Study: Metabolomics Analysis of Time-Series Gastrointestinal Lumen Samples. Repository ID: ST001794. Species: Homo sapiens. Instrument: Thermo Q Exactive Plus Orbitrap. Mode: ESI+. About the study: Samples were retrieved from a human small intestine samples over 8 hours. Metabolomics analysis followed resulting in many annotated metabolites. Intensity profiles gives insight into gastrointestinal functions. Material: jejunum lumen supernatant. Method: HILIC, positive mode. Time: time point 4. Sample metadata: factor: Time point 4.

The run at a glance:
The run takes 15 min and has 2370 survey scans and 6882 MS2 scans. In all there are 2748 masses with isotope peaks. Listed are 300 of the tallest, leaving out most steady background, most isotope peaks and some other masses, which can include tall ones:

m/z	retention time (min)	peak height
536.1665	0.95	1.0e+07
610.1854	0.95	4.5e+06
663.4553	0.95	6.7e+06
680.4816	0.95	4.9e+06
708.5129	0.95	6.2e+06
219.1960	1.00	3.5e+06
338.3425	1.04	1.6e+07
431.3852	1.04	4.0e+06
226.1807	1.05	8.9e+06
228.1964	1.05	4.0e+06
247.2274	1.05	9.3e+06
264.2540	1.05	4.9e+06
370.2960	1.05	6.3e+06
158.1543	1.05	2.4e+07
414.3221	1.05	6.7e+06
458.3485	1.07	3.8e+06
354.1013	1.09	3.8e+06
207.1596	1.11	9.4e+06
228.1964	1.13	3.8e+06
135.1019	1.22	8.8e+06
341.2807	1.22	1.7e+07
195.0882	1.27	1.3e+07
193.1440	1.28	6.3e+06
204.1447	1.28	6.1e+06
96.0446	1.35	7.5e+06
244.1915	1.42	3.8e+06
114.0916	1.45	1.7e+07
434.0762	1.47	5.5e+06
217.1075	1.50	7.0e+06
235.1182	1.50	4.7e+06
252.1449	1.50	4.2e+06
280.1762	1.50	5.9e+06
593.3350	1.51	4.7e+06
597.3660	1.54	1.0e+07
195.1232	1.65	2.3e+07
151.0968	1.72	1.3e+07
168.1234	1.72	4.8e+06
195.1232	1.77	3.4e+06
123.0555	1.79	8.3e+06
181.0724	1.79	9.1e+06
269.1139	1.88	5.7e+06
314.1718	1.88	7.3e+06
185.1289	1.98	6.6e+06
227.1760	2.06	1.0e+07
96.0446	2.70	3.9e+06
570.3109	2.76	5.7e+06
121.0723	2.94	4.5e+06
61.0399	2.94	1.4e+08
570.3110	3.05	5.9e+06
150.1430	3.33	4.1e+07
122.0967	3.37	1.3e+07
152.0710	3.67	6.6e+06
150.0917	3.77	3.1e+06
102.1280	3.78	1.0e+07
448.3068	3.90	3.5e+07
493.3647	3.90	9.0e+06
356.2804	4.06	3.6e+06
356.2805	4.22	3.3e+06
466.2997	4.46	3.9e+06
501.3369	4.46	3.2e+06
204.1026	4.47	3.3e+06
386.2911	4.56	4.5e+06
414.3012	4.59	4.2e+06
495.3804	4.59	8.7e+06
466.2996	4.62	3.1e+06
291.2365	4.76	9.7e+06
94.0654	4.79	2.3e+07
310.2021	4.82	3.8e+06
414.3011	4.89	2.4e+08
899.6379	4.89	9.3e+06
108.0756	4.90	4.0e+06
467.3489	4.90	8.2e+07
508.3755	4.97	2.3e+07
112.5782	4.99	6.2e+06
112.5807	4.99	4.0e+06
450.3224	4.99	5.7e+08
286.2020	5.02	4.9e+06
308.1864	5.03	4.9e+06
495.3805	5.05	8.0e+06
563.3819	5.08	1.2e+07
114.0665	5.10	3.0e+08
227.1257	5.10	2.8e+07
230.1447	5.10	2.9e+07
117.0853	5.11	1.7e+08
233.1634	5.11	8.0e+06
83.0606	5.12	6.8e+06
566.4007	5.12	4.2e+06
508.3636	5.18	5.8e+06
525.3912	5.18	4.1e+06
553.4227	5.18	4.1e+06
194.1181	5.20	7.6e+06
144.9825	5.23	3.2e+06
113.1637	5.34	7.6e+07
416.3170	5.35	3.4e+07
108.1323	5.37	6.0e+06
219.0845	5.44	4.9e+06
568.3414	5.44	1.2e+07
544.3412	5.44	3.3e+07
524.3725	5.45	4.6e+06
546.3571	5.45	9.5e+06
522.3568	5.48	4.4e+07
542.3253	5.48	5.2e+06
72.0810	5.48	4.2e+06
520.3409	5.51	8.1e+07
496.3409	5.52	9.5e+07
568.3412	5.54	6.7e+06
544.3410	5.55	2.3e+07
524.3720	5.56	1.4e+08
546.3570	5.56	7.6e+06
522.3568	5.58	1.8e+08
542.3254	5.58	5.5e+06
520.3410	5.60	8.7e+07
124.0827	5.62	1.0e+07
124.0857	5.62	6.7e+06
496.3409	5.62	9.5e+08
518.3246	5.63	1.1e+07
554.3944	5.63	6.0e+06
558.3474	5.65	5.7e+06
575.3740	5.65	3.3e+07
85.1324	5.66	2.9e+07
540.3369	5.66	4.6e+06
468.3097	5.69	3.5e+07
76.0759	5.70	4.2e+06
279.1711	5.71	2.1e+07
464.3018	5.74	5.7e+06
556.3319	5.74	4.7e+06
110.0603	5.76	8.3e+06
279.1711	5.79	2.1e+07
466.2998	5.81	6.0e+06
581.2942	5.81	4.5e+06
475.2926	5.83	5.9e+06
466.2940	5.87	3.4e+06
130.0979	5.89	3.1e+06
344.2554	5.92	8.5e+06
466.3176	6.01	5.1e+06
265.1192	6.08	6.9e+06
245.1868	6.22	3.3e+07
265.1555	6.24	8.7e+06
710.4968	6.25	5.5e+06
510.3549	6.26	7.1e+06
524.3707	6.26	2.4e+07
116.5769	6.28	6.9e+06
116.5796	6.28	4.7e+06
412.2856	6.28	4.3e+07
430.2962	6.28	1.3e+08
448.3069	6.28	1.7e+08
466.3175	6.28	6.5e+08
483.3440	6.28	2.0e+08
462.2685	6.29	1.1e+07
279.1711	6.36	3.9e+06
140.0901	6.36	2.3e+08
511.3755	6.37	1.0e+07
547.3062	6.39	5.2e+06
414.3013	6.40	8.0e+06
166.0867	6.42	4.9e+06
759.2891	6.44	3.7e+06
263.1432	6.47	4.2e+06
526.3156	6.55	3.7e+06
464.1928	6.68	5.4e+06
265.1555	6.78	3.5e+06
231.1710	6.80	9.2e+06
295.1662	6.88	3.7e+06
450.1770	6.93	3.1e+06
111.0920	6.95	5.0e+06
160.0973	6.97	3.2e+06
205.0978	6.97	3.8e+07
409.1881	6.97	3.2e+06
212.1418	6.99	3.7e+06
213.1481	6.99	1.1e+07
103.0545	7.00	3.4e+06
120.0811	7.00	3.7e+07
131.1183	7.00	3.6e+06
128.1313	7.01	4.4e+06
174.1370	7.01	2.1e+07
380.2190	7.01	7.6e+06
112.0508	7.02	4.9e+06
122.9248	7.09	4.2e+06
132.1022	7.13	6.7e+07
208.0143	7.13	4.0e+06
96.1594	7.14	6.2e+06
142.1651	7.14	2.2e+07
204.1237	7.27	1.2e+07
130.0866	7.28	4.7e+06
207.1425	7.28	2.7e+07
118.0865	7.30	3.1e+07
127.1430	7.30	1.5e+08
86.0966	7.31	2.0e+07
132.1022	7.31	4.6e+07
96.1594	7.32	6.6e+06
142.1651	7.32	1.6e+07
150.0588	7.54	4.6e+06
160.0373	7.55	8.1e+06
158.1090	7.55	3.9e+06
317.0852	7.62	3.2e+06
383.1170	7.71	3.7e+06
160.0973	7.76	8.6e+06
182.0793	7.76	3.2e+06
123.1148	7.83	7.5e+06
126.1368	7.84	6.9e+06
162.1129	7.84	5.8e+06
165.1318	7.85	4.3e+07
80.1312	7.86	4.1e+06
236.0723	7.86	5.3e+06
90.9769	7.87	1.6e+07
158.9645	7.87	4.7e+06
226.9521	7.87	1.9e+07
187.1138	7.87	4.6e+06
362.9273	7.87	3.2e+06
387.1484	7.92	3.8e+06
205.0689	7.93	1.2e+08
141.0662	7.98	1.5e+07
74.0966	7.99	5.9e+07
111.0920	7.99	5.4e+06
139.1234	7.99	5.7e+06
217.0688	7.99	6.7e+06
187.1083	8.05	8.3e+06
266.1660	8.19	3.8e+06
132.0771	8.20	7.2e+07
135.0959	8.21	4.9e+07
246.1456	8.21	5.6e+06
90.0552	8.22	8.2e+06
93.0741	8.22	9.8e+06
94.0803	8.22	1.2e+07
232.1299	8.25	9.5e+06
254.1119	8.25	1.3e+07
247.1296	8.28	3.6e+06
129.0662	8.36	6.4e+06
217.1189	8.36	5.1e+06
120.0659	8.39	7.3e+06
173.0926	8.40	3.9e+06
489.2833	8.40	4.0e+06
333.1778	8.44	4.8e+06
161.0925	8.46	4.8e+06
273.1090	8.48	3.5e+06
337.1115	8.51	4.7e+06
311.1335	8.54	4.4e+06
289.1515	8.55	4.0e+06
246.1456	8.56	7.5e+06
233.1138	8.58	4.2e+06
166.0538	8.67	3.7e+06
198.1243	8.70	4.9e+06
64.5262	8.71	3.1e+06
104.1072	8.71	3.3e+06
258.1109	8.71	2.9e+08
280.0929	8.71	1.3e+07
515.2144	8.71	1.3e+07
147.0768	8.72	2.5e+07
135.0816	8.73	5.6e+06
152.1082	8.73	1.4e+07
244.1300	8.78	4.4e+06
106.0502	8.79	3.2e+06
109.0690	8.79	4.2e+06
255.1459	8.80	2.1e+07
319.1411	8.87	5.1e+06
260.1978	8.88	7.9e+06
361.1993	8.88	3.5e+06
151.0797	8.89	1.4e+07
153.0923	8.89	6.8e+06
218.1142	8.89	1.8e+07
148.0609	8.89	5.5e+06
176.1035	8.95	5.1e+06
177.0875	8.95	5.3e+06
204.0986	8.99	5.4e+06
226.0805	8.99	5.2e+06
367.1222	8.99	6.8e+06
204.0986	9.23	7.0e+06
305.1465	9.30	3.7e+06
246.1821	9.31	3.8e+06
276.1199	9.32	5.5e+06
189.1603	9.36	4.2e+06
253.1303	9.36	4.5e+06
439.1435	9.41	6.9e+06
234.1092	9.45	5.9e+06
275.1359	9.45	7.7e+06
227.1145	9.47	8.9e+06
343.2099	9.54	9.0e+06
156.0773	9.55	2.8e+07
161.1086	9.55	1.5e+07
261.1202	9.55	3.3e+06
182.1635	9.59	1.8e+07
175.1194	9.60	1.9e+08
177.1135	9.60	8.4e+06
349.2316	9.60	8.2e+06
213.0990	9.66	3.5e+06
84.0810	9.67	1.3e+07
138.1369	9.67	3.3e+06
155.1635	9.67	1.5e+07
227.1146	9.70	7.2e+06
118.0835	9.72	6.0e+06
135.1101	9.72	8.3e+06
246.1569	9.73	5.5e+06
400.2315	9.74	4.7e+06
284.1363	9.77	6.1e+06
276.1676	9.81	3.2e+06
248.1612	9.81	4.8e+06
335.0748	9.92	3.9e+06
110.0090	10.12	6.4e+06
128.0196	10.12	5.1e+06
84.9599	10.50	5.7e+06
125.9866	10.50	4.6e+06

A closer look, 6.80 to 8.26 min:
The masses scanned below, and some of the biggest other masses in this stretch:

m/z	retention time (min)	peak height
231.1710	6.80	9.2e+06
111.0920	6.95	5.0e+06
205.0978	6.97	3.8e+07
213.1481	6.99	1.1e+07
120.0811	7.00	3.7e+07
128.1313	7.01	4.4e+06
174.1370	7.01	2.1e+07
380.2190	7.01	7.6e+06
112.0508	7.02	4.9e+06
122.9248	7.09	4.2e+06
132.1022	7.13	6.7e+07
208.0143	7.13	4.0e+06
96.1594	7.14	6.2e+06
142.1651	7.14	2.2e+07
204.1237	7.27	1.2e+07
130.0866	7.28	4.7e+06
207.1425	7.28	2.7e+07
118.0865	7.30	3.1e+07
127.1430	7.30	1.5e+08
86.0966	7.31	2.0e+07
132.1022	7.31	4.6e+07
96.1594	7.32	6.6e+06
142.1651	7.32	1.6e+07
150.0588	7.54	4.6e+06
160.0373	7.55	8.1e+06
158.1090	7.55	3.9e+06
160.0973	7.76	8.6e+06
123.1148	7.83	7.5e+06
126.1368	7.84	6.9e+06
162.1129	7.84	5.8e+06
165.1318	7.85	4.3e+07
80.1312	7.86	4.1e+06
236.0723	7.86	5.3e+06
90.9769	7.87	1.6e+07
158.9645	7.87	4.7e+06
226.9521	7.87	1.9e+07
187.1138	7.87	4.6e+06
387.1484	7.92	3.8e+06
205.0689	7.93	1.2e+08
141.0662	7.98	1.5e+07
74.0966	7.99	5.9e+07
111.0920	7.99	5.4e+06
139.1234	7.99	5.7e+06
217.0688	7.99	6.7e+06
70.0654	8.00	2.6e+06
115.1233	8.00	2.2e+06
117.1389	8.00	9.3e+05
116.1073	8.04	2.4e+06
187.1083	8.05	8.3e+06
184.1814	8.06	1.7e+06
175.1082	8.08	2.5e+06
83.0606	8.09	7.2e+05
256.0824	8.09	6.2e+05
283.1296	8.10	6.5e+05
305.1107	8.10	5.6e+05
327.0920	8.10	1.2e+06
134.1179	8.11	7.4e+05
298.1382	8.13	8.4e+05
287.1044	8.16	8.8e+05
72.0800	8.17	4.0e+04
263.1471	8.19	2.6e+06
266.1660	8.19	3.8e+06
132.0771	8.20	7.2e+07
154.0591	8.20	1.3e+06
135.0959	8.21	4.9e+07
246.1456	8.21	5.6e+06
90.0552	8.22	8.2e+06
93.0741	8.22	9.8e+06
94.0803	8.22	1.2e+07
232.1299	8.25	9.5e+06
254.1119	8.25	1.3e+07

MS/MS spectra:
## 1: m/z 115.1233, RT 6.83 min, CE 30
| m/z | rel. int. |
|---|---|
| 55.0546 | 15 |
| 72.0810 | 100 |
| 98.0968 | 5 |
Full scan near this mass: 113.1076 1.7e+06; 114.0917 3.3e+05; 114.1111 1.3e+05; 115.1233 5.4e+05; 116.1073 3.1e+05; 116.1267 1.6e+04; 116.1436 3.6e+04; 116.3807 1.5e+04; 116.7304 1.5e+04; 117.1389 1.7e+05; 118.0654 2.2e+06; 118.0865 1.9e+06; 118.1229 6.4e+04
Ion C6H15N2+, likely [M+H]+ of C6H14N2; structure open.
Structure candidates for C6H14N2 [M+H]+, most likely first:
- 2,4,5-trimethylimidazolidine, CC1NC(C)C(C)N1: 0.04
- 2-methyl-1,3-diazepane, CC1NCCCCN1: 0.04
- N'-ethenylbutane-1,4-diamine, C=CNCCCCN: 0.04
- 2-(aziridin-1-yl)-2-methylpropan-1-amine, CC(C)(CN)N1CC1: 0.03
- none of these: 0.85
Peaks:
- 98.0968 C6H12N+
- 72.0810 C4H10N+
- 55.0546 C4H7+

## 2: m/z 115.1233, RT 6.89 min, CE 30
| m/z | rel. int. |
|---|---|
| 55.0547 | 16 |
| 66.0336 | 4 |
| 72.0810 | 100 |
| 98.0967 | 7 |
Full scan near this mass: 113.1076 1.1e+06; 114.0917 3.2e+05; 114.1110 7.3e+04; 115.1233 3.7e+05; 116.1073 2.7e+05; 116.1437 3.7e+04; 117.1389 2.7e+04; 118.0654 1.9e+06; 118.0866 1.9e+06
Ion C6H15N2+, likely [M+H]+ of C6H14N2; structure open.
Structure candidates for C6H14N2 [M+H]+, most likely first:
- 2,4,5-trimethylimidazolidine, CC1NC(C)C(C)N1: 0.04
- 2-methyl-1,3-diazepane, CC1NCCCCN1: 0.04
- N'-ethenylbutane-1,4-diamine, C=CNCCCCN: 0.04
- 2-(aziridin-1-yl)-2-methylpropan-1-amine, CC(C)(CN)N1CC1: 0.03
- none of these: 0.85
Peaks:
- 98.0967 C6H12N+
- 72.0810 C4H10N+
- 55.0547 C4H7+

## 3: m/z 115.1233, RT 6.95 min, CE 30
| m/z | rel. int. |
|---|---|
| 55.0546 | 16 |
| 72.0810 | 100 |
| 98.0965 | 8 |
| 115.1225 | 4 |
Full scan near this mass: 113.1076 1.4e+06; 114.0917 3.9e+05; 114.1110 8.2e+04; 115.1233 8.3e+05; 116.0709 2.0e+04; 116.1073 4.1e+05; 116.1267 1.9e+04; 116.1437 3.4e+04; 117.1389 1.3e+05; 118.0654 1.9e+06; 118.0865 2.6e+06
Ion C6H15N2+, likely [M+H]+ of C6H14N2; structure open.
Structure candidates for C6H14N2 [M+H]+, most likely first:
- 2,4,5-trimethylimidazolidine, CC1NC(C)C(C)N1: 0.04
- 2-methyl-1,3-diazepane, CC1NCCCCN1: 0.04
- N'-ethenylbutane-1,4-diamine, C=CNCCCCN: 0.04
- 2-(aziridin-1-yl)-2-methylpropan-1-amine, CC(C)(CN)N1CC1: 0.03
- none of these: 0.85
Peaks:
- 115.1225 C6H15N2+ (precursor)
- 98.0965 C6H12N+
- 72.0810 C4H10N+
- 55.0546 C4H7+

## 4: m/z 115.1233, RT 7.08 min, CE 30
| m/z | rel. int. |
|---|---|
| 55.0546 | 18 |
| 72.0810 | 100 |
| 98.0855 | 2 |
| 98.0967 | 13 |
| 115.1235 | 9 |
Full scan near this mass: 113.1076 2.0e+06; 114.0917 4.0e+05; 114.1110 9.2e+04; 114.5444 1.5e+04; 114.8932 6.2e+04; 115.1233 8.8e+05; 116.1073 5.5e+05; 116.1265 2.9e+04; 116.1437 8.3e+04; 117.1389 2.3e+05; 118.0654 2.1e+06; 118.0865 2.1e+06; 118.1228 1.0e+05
Ion C6H15N2+, likely [M+H]+ of C6H14N2; structure open.
Structure candidates for C6H14N2 [M+H]+, most likely first:
- 2,4,5-trimethylimidazolidine, CC1NC(C)C(C)N1: 0.04
- 2-methyl-1,3-diazepane, CC1NCCCCN1: 0.04
- N'-ethenylbutane-1,4-diamine, C=CNCCCCN: 0.04
- 2-(aziridin-1-yl)-2-methylpropan-1-amine, CC(C)(CN)N1CC1: 0.03
- none of these: 0.85
Peaks:
- 115.1235 C6H15N2+ (precursor)
- 98.0967 C6H12N+
- 72.0810 C4H10N+
- 55.0546 C4H7+

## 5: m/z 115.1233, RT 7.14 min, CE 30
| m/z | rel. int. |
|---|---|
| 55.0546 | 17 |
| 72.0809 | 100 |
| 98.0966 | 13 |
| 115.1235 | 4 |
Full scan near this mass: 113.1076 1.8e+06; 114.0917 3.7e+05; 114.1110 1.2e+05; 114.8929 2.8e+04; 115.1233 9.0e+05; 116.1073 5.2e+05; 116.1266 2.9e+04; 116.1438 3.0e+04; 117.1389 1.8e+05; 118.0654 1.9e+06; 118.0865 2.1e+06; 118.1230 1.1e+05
Ion C6H15N2+, likely [M+H]+ of C6H14N2; structure open.
Structure candidates for C6H14N2 [M+H]+, most likely first:
- 2,4,5-trimethylimidazolidine, CC1NC(C)C(C)N1: 0.04
- 2-methyl-1,3-diazepane, CC1NCCCCN1: 0.04
- N'-ethenylbutane-1,4-diamine, C=CNCCCCN: 0.04
- 2-(aziridin-1-yl)-2-methylpropan-1-amine, CC(C)(CN)N1CC1: 0.03
- none of these: 0.85
Peaks:
- 115.1235 C6H15N2+ (precursor)
- 98.0966 C6H12N+
- 72.0809 C4H10N+
- 55.0546 C4H7+

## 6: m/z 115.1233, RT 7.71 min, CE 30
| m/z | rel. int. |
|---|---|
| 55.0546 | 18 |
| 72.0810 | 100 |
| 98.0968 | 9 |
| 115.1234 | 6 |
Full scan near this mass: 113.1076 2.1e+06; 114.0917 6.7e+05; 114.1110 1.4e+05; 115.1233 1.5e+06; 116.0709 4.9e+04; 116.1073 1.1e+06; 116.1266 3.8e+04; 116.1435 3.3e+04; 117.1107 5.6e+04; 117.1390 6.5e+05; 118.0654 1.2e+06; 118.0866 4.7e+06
Ion C6H15N2+, likely [M+H]+ of C6H14N2; structure open.
Structure candidates for C6H14N2 [M+H]+, most likely first:
- 2,4,5-trimethylimidazolidine, CC1NC(C)C(C)N1: 0.04
- 2-methyl-1,3-diazepane, CC1NCCCCN1: 0.04
- N'-ethenylbutane-1,4-diamine, C=CNCCCCN: 0.04
- 2-(aziridin-1-yl)-2-methylpropan-1-amine, CC(C)(CN)N1CC1: 0.03
- none of these: 0.85
Peaks:
- 115.1234 C6H15N2+ (precursor)
- 98.0968 C6H12N+
- 72.0810 C4H10N+
- 55.0546 C4H7+

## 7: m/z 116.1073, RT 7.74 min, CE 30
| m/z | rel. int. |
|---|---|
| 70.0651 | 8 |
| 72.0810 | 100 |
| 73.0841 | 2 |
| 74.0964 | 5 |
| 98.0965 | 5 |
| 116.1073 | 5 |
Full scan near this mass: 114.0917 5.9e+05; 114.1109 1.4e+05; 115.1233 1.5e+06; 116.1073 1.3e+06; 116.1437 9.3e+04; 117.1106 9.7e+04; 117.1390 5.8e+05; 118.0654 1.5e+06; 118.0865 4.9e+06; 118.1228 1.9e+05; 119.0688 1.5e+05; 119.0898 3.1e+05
The ion is C6H14NO+.
Peaks:
- 116.1073 C6H14NO+ (precursor)
- 98.0965 C6H12N+
- 74.0964 C4H12N+
- 72.0810 C4H10N+
- 70.0651 C4H8N+

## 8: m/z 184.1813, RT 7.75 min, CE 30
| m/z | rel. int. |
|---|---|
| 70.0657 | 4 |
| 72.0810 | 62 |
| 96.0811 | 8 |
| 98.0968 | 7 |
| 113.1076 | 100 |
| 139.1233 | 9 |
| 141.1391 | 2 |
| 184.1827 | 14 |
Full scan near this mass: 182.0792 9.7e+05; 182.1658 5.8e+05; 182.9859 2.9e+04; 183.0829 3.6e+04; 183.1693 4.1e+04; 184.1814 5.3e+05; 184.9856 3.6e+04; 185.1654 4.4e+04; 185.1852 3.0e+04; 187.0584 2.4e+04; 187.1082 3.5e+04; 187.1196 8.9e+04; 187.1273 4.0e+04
The ion is C10H22N3+.
Peaks:
- 184.1827 C10H22N3+ (precursor)
- 139.1233 C8H15N2+
- 113.1076 C6H13N2+
- 98.0968 C6H12N+
- 96.0811 C6H10N+
- 72.0810 C4H10N+
- 70.0657 C4H8N+

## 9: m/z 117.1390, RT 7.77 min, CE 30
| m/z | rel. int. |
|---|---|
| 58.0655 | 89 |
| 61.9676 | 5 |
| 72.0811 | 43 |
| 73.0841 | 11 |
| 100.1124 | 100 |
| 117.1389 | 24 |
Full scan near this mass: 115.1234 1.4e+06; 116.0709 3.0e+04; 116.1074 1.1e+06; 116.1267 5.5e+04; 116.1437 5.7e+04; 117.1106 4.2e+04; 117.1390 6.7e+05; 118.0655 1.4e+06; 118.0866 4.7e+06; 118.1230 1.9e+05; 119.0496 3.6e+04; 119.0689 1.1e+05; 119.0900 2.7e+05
Ion C6H17N2+, likely [M+H]+ of C6H16N2; structure open.
Peaks:
- 117.1389 C6H17N2+ (precursor)
- 100.1124 C6H14N+
- 72.0811 C4H10N+
- 58.0655 C3H8N+

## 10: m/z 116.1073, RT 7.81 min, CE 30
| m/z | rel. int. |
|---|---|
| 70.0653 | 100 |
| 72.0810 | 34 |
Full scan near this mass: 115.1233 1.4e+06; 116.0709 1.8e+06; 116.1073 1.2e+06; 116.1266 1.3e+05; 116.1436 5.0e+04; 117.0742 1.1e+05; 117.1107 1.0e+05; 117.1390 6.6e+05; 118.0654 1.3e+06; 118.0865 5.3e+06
The ion is C6H14NO+.
Peaks:
- 72.0810 C4H10N+
- 70.0653 C4H8N+

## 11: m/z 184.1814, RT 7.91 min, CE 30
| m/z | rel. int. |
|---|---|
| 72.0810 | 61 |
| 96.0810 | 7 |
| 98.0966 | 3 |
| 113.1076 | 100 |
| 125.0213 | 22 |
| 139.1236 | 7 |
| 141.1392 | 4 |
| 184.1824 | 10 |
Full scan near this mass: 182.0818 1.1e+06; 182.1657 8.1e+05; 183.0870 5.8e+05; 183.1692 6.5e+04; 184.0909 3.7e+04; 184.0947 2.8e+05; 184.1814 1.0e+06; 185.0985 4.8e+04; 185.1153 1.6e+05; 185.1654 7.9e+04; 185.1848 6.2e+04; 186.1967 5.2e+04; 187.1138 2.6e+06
The ion is C10H22N3+.
Peaks:
- 184.1824 C10H22N3+ (precursor)
- 141.1392 C8H17N2+
- 139.1236 C8H15N2+
- 113.1076 C6H13N2+
- 96.0810 C6H10N+
- 72.0810 C4H10N+

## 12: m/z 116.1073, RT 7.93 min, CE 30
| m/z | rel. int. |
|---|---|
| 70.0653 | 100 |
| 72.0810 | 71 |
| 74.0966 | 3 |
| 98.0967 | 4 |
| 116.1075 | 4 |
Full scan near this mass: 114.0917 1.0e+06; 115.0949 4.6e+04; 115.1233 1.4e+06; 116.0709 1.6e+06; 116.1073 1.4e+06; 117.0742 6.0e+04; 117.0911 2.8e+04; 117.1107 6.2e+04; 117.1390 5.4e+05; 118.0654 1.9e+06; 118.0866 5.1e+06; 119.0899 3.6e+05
The ion is C6H14NO+.
Peaks:
- 116.1075 C6H14NO+ (precursor)
- 98.0967 C6H12N+
- 72.0810 C4H10N+
- 70.0653 C4H8N+

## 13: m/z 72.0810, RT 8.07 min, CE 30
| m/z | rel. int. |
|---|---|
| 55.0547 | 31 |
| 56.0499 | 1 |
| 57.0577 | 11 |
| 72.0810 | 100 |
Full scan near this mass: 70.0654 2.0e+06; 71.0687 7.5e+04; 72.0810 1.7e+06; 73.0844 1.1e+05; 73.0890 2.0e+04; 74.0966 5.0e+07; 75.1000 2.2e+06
The ion is C4H10N+. May be an in-source fragment.
Peaks:
- 72.0810 C4H10N+ (precursor)
- 55.0547 C4H7+

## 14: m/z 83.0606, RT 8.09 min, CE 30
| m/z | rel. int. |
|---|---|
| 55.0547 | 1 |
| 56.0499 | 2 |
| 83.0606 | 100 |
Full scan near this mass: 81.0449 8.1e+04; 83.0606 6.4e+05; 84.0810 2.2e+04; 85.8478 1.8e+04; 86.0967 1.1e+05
Ion C4H7N2+, likely [M+H]+ of C4H6N2; structure open.
Structure candidates for C4H6N2 [M+H]+, most likely first:
- Fomepizole, Cc1cn[nH]c1: 0.35
- 4-methylimidazole, Cc1cnc[nH]1: 0.05
- N-methylpyrazole, Cn1cccn1: 0.04
- 5-methyl-1H-pyrazole, Cc1ccn[nH]1: 0.03
- 1-Methylimidazole, Cn1ccnc1: 0.03
- none of these: 0.50
Peaks:
- 83.0606 C4H7N2+ (precursor)
- 56.0499 C3H6N+

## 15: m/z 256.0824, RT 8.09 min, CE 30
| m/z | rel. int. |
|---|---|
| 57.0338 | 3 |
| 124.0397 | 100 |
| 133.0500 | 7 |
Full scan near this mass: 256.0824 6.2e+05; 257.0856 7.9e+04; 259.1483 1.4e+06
[M]+ of C11H14NO6, probably ribosylnicotinic acid, O=C([O-])c1ccc[n+](C2OC(CO)C(O)C2O)c1.
Structure candidates for C11H13NO6 [M]+, most likely first:
- ribosylnicotinic acid, O=C([O-])c1ccc[n+](C2OC(CO)C(O)C2O)c1: 0.83
- none of these: 0.17
Peaks:
- 133.0500 C5H9O4+ from *C1OC(CO)C(O)C1O
- 124.0397 C6H6NO2+ from *[n+]1cccc(C(=O)[O-])c1

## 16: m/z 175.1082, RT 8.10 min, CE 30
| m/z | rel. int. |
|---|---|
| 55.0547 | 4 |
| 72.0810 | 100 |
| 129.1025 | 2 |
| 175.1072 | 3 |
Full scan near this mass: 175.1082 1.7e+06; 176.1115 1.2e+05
[M+H]+ of C7H14N2O3; probably Gly-Val, CC(C)C(NC(=O)CN)C(=O)O or a near isomer.
Peaks:
- 175.1072 C7H15N2O3+ (precursor)
- 72.0810 C4H10N+

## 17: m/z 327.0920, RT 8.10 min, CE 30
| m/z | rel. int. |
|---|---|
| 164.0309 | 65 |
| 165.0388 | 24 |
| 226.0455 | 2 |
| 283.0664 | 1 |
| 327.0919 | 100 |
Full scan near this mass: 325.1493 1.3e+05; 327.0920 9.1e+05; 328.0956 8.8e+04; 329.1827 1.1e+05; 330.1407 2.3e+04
[M+Na]+ of C10H16N4O7; a weak lead is Vicine, Nc1nc(N)c(OC2OC(CO)C(O)C(O)C2O)c(=O)[nH]1 or something close to it.
Peaks:
- 327.0919 C10H16N4NaO7+ (precursor)
- 165.0388 C4H6N4NaO2+
- 164.0309 C3H6N3O5+

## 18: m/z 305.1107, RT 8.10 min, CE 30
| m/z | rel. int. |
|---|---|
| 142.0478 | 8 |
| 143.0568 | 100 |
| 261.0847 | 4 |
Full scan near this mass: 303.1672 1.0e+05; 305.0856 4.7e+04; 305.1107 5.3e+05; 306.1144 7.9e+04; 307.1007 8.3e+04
Comes out with scan 17, and the two masses fit one molecule, C10H16N4O7, as [M+Na]+ there and [M+H]+ here. Without that clue: The ion is C13H18N2NaO5+. Another ion of the same compound would help confirm this.

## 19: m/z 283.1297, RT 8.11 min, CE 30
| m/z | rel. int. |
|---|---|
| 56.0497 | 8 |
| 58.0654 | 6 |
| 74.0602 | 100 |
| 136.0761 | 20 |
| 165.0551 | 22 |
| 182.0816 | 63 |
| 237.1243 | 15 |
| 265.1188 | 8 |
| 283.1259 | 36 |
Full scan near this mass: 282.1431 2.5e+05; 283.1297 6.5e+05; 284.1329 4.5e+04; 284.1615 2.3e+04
[M+H]+ of C13H18N2O5; probably Thr-Tyr, CC(O)C(N)C(=O)NC(Cc1ccc(O)cc1)C(=O)O or a near isomer.
Peaks:
- 265.1188 C13H17N2O4+
- 237.1243 C12H17N2O3+
- 182.0816 C9H12NO3+
- 165.0551 C9H9O3+
- 136.0761 C8H10NO+
- 74.0602 C3H8NO+
- 58.0654 C3H8N+
- 56.0497 C3H6N+

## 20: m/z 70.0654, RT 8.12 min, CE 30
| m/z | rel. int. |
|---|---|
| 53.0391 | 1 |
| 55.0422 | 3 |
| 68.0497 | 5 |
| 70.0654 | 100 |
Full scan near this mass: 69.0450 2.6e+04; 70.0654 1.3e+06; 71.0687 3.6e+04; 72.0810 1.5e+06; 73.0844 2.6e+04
The ion is C4H8N+.

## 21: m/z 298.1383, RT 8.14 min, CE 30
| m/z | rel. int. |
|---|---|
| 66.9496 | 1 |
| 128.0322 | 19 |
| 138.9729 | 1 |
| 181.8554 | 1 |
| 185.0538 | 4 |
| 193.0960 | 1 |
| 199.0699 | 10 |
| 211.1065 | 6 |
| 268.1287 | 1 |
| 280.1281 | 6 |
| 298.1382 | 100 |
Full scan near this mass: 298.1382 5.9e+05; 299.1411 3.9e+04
[M+Na]+ of C11H21N3O5; a weak lead is Val-Ala-Ser, CC(NC(=O)C(N)C(C)C)C(=O)NC(CO)C(=O)O or something close to it.
Peaks:
- 298.1382 C11H21N3NaO5+ (precursor)
- 280.1281 C11H19N3NaO4+
- 211.1065 C8H16N2NaO3+
- 199.0699 C6H12N2NaO4+
- 193.0960 C8H14N2NaO2+
- 185.0538 C5H10N2NaO4+
- 128.0322 C3H7NNaO3+

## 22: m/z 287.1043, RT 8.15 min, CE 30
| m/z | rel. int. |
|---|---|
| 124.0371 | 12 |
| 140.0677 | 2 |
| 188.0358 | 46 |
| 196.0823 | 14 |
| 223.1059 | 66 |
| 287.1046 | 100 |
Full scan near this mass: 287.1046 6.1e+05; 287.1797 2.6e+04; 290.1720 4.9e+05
Ion C10H20N2NaO4S+, likely [M+Na]+ of C10H20N2O4S; structure open.
Structure candidates for C10H20N2O4S [M+Na]+, most likely first:
- CC(C)C(N)C(=O)NC(CC[S+](C)[O-])C(=O)O: 0.28
- CC(C)C(NC(=O)C(N)CCS(C)=O)C(=O)O (in silico): 0.07
- none of these: 0.65
Peaks:
- 287.1046 C10H20N2NaO4S+ (precursor)
- 223.1059 C9H16N2NaO3+
- 188.0358 C5H11NNaO3S+
- 124.0371 C4H7NNaO2+

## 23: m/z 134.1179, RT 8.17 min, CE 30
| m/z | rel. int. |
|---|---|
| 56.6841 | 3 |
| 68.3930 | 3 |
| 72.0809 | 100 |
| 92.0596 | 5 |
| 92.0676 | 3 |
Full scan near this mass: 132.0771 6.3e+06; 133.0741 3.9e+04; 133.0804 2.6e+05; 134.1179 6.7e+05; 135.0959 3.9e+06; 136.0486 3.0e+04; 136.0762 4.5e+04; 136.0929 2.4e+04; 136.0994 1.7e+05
Ion C6H16NO2+, likely [M+H]+ of C6H15NO2; structure open.
Structure candidates for C6H15NO2 [M+H]+, most likely first:
- 2-(2-(Dimethylamino)ethoxy)ethanol, CN(C)CCOCCO: 0.07
- 2-(3-amino-2-methylpropoxy)ethanol, CC(CN)COCCO: 0.04
- none of these: 0.89
Peaks:
- 72.0809 C4H10N+

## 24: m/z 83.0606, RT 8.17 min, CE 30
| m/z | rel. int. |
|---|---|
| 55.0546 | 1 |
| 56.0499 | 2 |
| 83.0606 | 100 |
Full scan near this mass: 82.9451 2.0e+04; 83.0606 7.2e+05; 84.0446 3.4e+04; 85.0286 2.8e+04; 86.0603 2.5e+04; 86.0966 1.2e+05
Ion C4H7N2+, likely [M+H]+ of C4H6N2; structure open. This scan alone may not settle the call.
Structure candidates for C4H6N2 [M+H]+, most likely first:
- Fomepizole, Cc1cn[nH]c1: 0.31
- 4-methylimidazole, Cc1cnc[nH]1: 0.05
- N-methylpyrazole, Cn1cccn1: 0.03
- 5-methyl-1H-pyrazole, Cc1ccn[nH]1: 0.03
- 1-Methylimidazole, Cn1ccnc1: 0.03
- none of these: 0.55
Peaks:
- 83.0606 C4H7N2+ (precursor)
- 56.0499 C3H6N+

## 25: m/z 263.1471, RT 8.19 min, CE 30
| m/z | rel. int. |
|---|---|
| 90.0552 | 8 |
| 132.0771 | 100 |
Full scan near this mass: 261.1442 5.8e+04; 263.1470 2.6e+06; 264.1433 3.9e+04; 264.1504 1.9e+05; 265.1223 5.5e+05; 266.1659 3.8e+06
[2M+H]+ of C4H9N3O2, probably Creatine, CN(CC(=O)O)C(=N)N. Another ion of the same compound would help confirm this.
Peaks:
- 132.0771 C4H10N3O2+
- 90.0552 C3H8NO2+

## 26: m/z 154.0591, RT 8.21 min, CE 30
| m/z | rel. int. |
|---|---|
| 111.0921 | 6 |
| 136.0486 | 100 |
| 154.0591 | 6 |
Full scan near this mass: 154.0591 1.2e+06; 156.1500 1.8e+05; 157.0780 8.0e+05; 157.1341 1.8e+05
Elutes with scan 25, and together they fit one molecule, C4H9N3O2, as [2M+H]+ there and [M+Na]+ here. [M+Na]+ of C4H9N3O2, probably Creatine, CN(CC(=O)O)C(=N)N.
Structure candidates for C4H9N3O2 [M+Na]+, most likely first:
- Creatine, CN(CC(=O)O)C(=N)N: 0.78
- 2-carbamimidamidopropanoic acid, CC(NC(=N)N)C(=O)O: 0.05
- none of these: 0.17
Peaks:
- 154.0591 C4H9N3NaO2+ (precursor)
- 136.0486 C4H7N3NaO+

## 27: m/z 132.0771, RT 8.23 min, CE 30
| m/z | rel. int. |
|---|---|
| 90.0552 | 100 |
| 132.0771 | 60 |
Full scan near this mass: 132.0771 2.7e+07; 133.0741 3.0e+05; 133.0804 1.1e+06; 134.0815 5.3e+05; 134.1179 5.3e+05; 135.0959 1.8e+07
Elutes with scan 25, and the two masses fit one molecule, C4H9N3O2, as [2M+H]+ there and [M+H]+ here. Best structure, with high confidence: Creatine, CN(CC(=O)O)C(=N)N (C4H9N3O2, [M+H]+).
Structure candidates for C4H9N3O2 [M+H]+, most likely first:
- Creatine, CN(CC(=O)O)C(=N)N: 0.91
- none of these: 0.09
Peaks:
- 132.0771 C4H10N3O2+ (precursor)
- 90.0552 C3H8NO2+

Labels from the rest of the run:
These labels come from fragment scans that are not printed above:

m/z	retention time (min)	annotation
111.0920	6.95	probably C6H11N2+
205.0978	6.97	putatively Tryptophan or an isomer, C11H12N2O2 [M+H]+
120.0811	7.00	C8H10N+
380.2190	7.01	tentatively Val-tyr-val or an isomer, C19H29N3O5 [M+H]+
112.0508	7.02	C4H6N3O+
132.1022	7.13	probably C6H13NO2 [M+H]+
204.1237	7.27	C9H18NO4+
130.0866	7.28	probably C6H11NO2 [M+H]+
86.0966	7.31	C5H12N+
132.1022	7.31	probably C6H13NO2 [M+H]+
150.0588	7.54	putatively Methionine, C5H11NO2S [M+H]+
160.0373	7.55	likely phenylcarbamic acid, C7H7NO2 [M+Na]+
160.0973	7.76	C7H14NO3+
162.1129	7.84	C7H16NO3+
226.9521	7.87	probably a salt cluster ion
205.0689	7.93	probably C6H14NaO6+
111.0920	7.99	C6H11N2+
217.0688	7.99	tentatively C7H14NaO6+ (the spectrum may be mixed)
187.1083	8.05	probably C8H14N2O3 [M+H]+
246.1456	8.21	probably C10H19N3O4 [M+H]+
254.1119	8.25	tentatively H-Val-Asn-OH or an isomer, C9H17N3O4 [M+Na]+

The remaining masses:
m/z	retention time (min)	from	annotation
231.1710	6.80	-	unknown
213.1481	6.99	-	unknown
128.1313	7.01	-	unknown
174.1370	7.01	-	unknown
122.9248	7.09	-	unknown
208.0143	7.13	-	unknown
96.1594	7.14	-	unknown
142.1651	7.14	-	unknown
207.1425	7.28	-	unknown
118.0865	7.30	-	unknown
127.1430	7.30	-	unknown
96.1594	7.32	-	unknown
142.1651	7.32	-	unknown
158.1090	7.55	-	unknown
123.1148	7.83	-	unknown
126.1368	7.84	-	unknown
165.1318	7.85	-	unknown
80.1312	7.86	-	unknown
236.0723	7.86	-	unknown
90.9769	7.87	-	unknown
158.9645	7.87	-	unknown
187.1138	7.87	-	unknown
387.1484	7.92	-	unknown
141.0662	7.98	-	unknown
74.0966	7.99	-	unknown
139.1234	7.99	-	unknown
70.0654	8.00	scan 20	probably C4H8N+
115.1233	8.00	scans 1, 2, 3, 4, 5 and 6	probably C6H14N2 [M+H]+
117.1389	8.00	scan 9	probably C6H16N2 [M+H]+
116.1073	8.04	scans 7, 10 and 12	C6H14NO+
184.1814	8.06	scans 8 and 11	C10H22N3+
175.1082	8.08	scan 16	likely Gly-Val or an isomer, C7H14N2O3 [M+H]+
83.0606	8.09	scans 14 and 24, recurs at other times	probably C4H6N2 [M+H]+ (perhaps background, or a peak's tail)
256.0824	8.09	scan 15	likely ribosylnicotinic acid, C11H14NO6 [M]+
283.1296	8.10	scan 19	likely Thr-Tyr or an isomer, C13H18N2O5 [M+H]+
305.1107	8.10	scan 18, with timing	probably [M+Na]+ of the molecule that gives 283.1296 (likely Thr-Tyr or an isomer)
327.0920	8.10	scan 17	tentatively Vicine or an isomer, C10H16N4O7 [M+Na]+
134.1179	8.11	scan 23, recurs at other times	probably C6H15NO2 [M+H]+ (perhaps background, or a peak's tail)
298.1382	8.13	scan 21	tentatively Val-Ala-Ser or an isomer, C11H21N3O5 [M+Na]+
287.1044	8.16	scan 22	probably C10H20N2O4S [M+Na]+
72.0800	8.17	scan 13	C4H10N+
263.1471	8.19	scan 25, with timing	probably [2M+H]+ of the molecule that gives 132.0771 (Creatine)
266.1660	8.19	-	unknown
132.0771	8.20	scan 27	Creatine, C4H9N3O2 [M+H]+
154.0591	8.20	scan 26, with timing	probably [M+Na]+ of the molecule that gives 132.0771 (Creatine)
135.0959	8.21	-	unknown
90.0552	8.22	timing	probably an in-source fragment of the molecule that gives 132.0771 (Creatine)
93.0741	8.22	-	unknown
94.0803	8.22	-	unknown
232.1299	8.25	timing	probably [M+H]+ of the molecule that gives 254.1119 (tentatively H-Val-Asn-OH or an isomer)

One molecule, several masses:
- At 8.10 min, 2 masses probably come from one molecule, likely Thr-Tyr or an isomer (C13H18N2O5): 283.1296 [M+H]+ and 305.1107 [M+Na]+.
- At 8.20 min, 4 masses probably come from one molecule, Creatine (C4H9N3O2): 132.0771 [M+H]+, 154.0591 [M+Na]+, 263.1471 [2M+H]+ and 90.0552 fragment.
- At 8.25 min, 2 masses probably come from one molecule, tentatively H-Val-Asn-OH or an isomer (C9H17N3O4): 254.1119 [M+Na]+ and 232.1299 [M+H]+.